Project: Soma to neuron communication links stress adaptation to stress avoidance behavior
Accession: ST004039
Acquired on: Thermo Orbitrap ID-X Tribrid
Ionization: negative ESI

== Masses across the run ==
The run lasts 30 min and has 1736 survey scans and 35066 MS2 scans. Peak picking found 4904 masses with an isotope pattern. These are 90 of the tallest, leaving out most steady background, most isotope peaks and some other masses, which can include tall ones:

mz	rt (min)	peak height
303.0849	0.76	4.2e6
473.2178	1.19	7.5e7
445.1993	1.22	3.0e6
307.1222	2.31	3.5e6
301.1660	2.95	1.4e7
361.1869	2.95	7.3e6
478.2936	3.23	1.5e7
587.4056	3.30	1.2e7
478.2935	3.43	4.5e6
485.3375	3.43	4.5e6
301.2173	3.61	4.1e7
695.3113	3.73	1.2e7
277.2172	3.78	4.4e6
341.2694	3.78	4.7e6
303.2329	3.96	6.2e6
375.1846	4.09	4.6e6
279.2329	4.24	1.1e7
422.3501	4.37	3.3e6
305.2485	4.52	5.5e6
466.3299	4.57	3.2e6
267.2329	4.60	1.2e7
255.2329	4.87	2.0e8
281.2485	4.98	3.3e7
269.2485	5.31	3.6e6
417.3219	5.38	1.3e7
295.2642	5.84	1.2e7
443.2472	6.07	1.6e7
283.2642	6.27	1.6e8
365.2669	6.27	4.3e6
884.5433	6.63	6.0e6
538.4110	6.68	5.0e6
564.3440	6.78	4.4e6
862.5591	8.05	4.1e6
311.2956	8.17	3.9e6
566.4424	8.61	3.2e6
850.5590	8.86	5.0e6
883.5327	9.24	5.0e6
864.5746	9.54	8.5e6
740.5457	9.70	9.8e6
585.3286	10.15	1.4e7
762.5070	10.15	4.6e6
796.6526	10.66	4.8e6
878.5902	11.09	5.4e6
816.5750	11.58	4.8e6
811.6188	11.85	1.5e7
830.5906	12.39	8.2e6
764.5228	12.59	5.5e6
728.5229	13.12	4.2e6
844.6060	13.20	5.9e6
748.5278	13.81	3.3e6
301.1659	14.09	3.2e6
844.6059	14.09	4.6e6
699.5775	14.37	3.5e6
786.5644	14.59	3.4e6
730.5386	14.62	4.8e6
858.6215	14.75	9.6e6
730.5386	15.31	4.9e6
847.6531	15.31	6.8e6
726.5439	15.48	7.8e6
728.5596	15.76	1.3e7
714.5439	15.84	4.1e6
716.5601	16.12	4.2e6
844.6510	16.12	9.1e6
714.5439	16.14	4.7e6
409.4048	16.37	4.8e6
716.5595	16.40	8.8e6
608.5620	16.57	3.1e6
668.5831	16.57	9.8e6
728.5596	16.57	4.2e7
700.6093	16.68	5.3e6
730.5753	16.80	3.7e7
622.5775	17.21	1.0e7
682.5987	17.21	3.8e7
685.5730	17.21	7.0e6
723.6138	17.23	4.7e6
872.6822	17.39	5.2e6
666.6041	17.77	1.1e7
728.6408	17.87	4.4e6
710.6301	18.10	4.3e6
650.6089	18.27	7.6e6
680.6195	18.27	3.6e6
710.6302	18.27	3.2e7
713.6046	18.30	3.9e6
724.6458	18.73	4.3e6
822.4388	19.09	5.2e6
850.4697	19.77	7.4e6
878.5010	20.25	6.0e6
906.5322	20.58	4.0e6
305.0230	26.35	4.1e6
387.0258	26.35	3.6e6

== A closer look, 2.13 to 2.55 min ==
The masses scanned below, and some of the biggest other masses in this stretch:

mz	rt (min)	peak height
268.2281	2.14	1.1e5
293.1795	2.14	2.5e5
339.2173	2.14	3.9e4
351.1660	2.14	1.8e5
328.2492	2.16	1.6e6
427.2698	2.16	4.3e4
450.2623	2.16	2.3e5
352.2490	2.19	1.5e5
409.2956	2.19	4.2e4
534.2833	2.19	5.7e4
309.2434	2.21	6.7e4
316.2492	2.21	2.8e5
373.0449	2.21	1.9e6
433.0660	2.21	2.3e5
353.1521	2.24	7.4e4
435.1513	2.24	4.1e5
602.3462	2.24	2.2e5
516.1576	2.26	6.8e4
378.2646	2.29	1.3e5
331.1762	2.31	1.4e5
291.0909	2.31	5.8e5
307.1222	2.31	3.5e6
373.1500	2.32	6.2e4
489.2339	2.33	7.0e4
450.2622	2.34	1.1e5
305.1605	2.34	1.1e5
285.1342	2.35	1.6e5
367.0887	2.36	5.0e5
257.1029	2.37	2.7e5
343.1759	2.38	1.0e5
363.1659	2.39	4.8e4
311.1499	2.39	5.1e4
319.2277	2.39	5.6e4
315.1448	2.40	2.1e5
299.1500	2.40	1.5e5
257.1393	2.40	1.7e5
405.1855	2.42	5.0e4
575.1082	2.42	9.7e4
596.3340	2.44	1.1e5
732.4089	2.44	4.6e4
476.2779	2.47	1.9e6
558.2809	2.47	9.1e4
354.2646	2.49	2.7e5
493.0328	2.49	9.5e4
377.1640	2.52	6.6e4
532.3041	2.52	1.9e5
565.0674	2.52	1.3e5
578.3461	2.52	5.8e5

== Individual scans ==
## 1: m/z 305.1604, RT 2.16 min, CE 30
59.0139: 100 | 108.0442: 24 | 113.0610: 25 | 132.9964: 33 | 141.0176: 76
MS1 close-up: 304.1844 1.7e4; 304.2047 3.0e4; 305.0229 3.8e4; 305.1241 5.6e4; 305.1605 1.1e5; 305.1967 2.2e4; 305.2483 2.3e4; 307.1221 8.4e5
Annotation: Best ion formula, uncertain: C14H25O7-. This scan alone may not settle the call. The spectrum may be mixed.

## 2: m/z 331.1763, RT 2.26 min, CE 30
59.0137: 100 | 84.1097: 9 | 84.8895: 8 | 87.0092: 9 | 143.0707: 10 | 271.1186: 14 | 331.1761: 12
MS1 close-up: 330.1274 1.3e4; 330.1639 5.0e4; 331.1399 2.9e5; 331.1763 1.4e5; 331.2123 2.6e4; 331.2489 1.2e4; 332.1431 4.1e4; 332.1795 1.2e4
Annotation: Ion formula C16H27O7-; adduct and structure open. Confidence 0.98.
Annotated peaks: m/z 59.0137 C2H3O2-; m/z 87.0092 C3H3O3-; m/z 143.0707 C7H11O3-; m/z 271.1186 C13H19O6- loss of C3H8O; m/z 331.1761 C16H27O7- (precursor)

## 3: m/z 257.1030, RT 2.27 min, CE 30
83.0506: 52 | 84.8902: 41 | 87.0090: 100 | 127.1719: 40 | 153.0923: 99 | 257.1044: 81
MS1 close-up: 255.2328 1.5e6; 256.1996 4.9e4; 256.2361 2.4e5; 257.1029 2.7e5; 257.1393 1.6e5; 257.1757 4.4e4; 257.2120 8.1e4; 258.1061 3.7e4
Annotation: Ion formula C12H17O6-; adduct and structure open. Confidence 0.97.
Annotated peaks: m/z 83.0506 C5H7O-; m/z 87.0090 C3H3O3-; m/z 153.0923 C9H13O2-; m/z 257.1044 C12H17O6- (precursor)

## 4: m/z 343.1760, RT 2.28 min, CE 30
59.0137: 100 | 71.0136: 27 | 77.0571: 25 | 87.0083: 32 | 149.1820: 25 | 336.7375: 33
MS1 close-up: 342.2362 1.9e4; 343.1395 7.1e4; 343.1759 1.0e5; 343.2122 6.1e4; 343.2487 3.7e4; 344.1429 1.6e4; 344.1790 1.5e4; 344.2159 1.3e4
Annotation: Ion formula C17H27O7-; adduct and structure open. Confidence 0.95.
Annotated peaks: m/z 59.0137 C2H3O2-; m/z 71.0136 C3H3O2-; m/z 87.0083 C3H3O3-

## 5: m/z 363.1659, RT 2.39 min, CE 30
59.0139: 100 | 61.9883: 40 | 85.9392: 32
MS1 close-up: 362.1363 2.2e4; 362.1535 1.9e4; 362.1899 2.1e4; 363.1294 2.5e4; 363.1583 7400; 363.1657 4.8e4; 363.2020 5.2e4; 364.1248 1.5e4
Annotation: Ion formula C16H27O9-; adduct and structure open. This scan alone may not settle the call. Confidence 0.90. The spectrum may be mixed.
Annotated peaks: m/z 59.0139 C2H3O2-

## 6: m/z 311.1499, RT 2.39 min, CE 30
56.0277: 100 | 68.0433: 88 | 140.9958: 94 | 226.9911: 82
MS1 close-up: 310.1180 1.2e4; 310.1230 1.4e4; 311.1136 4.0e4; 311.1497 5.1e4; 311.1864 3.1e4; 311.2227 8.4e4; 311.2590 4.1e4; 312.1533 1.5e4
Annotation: Best ion formula, uncertain: C16H23O6-. This ion alone may not settle the call. The spectrum may be mixed.

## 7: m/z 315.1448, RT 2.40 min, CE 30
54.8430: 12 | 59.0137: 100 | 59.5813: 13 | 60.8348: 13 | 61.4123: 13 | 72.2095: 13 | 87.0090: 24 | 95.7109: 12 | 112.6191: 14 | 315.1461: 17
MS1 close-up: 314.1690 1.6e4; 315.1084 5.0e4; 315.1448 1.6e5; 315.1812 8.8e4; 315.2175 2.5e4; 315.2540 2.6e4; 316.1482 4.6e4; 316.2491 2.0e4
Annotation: Best ion formula, uncertain: C15H23O7-. Confidence 0.68. The spectrum may be mixed.
Annotated peaks: m/z 59.0137 C2H3O2-; m/z 87.0090 C3H3O3-; m/z 315.1461 C15H23O7- (precursor)

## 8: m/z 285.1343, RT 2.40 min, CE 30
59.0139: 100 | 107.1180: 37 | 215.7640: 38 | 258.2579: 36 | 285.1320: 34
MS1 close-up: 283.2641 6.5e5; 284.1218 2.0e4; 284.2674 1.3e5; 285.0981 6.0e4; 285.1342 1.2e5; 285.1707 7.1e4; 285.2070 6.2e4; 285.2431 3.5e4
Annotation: Best ion formula, uncertain: C14H21O6-. The spectrum may be mixed.

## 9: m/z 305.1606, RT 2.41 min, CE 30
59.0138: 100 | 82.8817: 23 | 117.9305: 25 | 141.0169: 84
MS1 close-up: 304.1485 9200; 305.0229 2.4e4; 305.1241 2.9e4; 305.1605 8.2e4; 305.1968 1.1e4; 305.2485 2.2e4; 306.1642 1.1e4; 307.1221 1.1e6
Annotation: Ion formula C14H25O7-; adduct and structure open. This scan alone may not settle the call. Much of the strong signal is not assigned to this ion. The spectrum may be mixed.

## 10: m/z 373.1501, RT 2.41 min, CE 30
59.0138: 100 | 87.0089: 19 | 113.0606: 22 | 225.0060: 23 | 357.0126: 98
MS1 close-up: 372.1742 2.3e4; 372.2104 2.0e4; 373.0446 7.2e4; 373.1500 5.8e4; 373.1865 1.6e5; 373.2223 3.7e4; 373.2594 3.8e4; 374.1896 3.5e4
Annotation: Best ion formula, uncertain: C17H25O9-. This scan alone may not settle the call. Confidence 0.88. The spectrum may be mixed.
Annotated peaks: m/z 59.0138 C2H3O2-; m/z 87.0089 C3H3O3-; m/z 113.0606 C6H9O2-

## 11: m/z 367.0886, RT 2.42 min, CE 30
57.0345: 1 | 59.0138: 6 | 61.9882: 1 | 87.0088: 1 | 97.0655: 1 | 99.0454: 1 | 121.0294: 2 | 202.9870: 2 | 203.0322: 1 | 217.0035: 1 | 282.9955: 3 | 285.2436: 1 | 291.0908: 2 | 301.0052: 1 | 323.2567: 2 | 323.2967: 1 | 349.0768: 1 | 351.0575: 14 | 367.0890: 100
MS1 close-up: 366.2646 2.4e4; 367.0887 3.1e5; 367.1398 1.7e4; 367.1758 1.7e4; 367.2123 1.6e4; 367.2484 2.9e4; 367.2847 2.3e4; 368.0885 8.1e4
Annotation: Tentative formulas, best first: C14H15N4O8-, score 0.26; C17H20ClN2O3S-, score 0.10.

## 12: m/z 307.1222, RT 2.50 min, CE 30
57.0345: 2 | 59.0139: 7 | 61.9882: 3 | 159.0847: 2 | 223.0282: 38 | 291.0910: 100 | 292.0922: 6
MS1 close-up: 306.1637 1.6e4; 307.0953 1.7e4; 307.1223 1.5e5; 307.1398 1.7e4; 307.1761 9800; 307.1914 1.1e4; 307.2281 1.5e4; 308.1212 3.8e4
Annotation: Tentative formulas, best first: C13H23O6S-, score 0.58. Under C13H23O6S-: fragments: 291.0910 C12H19O6S-, 223.0282 C7H11O6S-, 59.0139 C2H3O2-.

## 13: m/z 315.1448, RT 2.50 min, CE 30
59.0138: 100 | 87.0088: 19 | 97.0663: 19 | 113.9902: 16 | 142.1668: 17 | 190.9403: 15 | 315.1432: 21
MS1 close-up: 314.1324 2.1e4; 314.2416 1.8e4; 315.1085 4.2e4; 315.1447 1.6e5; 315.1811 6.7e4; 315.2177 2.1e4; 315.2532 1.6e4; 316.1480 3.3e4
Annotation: Best ion formula, uncertain: C15H23O7-. Confidence 0.79.
Annotated peaks: m/z 59.0138 C2H3O2-; m/z 87.0088 C3H3O3-; m/z 97.0663 C6H9O-; m/z 315.1432 C15H23O7- (precursor)

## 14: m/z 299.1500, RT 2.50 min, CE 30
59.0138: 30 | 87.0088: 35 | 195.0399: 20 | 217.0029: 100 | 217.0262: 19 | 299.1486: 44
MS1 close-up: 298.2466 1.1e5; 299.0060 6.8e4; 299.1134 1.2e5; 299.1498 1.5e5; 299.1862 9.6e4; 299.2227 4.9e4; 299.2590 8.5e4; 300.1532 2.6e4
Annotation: Ion formula C15H23O6-; adduct and structure open. This ion alone may not settle the call. The spectrum may be mixed.

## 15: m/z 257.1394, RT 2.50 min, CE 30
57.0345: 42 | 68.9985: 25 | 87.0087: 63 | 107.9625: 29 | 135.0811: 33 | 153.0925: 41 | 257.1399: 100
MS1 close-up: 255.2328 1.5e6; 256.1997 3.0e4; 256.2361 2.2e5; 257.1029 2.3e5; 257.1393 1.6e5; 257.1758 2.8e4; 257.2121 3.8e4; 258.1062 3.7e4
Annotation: Best ion formula, uncertain: C13H21O5-. Confidence 0.83. The spectrum may be mixed.
Annotated peaks: m/z 57.0345 C3H5O-; m/z 68.9985 C3HO2-; m/z 87.0087 C3H3O3-; m/z 135.0811 C9H11O-; m/z 153.0925 C9H13O2-; m/z 257.1399 C13H21O5- (precursor)

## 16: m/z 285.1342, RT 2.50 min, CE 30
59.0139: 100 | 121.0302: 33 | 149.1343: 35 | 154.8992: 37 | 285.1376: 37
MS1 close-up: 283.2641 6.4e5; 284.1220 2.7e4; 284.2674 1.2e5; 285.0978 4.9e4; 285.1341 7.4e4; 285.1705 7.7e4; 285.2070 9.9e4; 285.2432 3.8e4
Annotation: Best ion formula, uncertain: C14H21O6-. Confidence 0.85. The spectrum may be mixed.
Annotated peaks: m/z 59.0139 C2H3O2-; m/z 121.0302 C7H5O2-; m/z 149.1343 C11H17-; m/z 285.1376 C14H21O6- (precursor)

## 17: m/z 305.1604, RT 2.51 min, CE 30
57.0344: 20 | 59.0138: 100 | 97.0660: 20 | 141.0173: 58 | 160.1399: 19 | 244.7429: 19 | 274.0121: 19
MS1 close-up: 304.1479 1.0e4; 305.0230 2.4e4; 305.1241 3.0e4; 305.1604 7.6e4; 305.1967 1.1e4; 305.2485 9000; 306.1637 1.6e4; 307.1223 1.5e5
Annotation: Ion formula C14H25O7-; adduct and structure open. This scan alone may not settle the call. Confidence 0.91.
Annotated peaks: m/z 57.0344 C3H5O-; m/z 59.0138 C2H3O2-; m/z 97.0660 C6H9O-

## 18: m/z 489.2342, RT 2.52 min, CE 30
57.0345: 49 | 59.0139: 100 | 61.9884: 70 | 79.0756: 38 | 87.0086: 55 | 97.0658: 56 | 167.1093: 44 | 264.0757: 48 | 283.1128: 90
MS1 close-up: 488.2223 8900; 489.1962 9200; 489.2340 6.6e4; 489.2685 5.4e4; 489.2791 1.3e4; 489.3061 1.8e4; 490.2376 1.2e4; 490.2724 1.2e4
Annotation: Best ion formula, uncertain: C23H37O11-. This ion alone may not settle the call. The spectrum may be mixed.

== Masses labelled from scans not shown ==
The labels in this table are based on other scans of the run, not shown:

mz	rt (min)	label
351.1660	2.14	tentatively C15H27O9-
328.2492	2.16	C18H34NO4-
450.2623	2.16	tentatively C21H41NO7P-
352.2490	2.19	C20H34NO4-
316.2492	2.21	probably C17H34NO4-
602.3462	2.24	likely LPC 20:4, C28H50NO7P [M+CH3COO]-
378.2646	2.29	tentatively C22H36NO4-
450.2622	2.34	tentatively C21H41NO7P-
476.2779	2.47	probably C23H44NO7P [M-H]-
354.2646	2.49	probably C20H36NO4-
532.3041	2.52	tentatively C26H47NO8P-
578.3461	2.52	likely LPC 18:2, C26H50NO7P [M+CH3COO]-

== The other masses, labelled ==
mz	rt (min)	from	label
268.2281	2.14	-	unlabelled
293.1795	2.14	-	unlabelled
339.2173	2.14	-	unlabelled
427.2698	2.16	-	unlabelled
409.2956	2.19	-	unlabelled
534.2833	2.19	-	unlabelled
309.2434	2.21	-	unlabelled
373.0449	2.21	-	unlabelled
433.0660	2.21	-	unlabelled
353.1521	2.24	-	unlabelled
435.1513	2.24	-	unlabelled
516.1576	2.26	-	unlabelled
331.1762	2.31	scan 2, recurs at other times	C16H27O7- (perhaps background, or a peak's tail)
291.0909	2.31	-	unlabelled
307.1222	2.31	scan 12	unlabelled
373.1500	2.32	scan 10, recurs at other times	tentatively C17H25O9- (the spectrum may be mixed) (perhaps background, or a peak's tail)
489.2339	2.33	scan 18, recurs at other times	tentatively C23H37O11- (the spectrum may be mixed) (perhaps background, or a peak's tail)
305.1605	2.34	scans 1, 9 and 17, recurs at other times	tentatively C14H25O7- (the spectrum may be mixed) (perhaps background, or a peak's tail)
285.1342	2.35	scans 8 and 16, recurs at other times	tentatively C14H21O6- (the spectrum may be mixed) (perhaps background, or a peak's tail)
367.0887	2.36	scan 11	unlabelled
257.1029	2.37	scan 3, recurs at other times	C12H17O6- (perhaps background, or a peak's tail)
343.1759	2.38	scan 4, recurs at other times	C17H27O7- (perhaps background, or a peak's tail)
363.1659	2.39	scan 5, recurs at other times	probably C16H27O9- (the spectrum may be mixed) (perhaps background, or a peak's tail)
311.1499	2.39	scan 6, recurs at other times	tentatively C16H23O6- (the spectrum may be mixed) (perhaps background, or a peak's tail)
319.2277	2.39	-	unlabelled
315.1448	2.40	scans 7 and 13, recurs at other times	tentatively C15H23O7- (the spectrum may be mixed) (perhaps background, or a peak's tail)
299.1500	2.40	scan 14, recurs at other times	probably C15H23O6- (the spectrum may be mixed) (perhaps background, or a peak's tail)
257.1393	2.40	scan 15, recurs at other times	tentatively C13H21O5- (the spectrum may be mixed) (perhaps background, or a peak's tail)
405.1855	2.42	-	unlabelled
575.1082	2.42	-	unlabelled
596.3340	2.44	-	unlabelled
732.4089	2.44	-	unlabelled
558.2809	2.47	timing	probably [M-H+CH3COONa]- of the molecule that gives 476.2779 (C23H44NO7P)
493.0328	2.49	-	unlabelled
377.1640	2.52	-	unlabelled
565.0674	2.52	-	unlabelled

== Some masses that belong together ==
- At 2.47 min, 2 masses probably come from one molecule, C23H44NO7P: 476.2779 [M-H]- and 558.2809 [M-H+CH3COONa]-.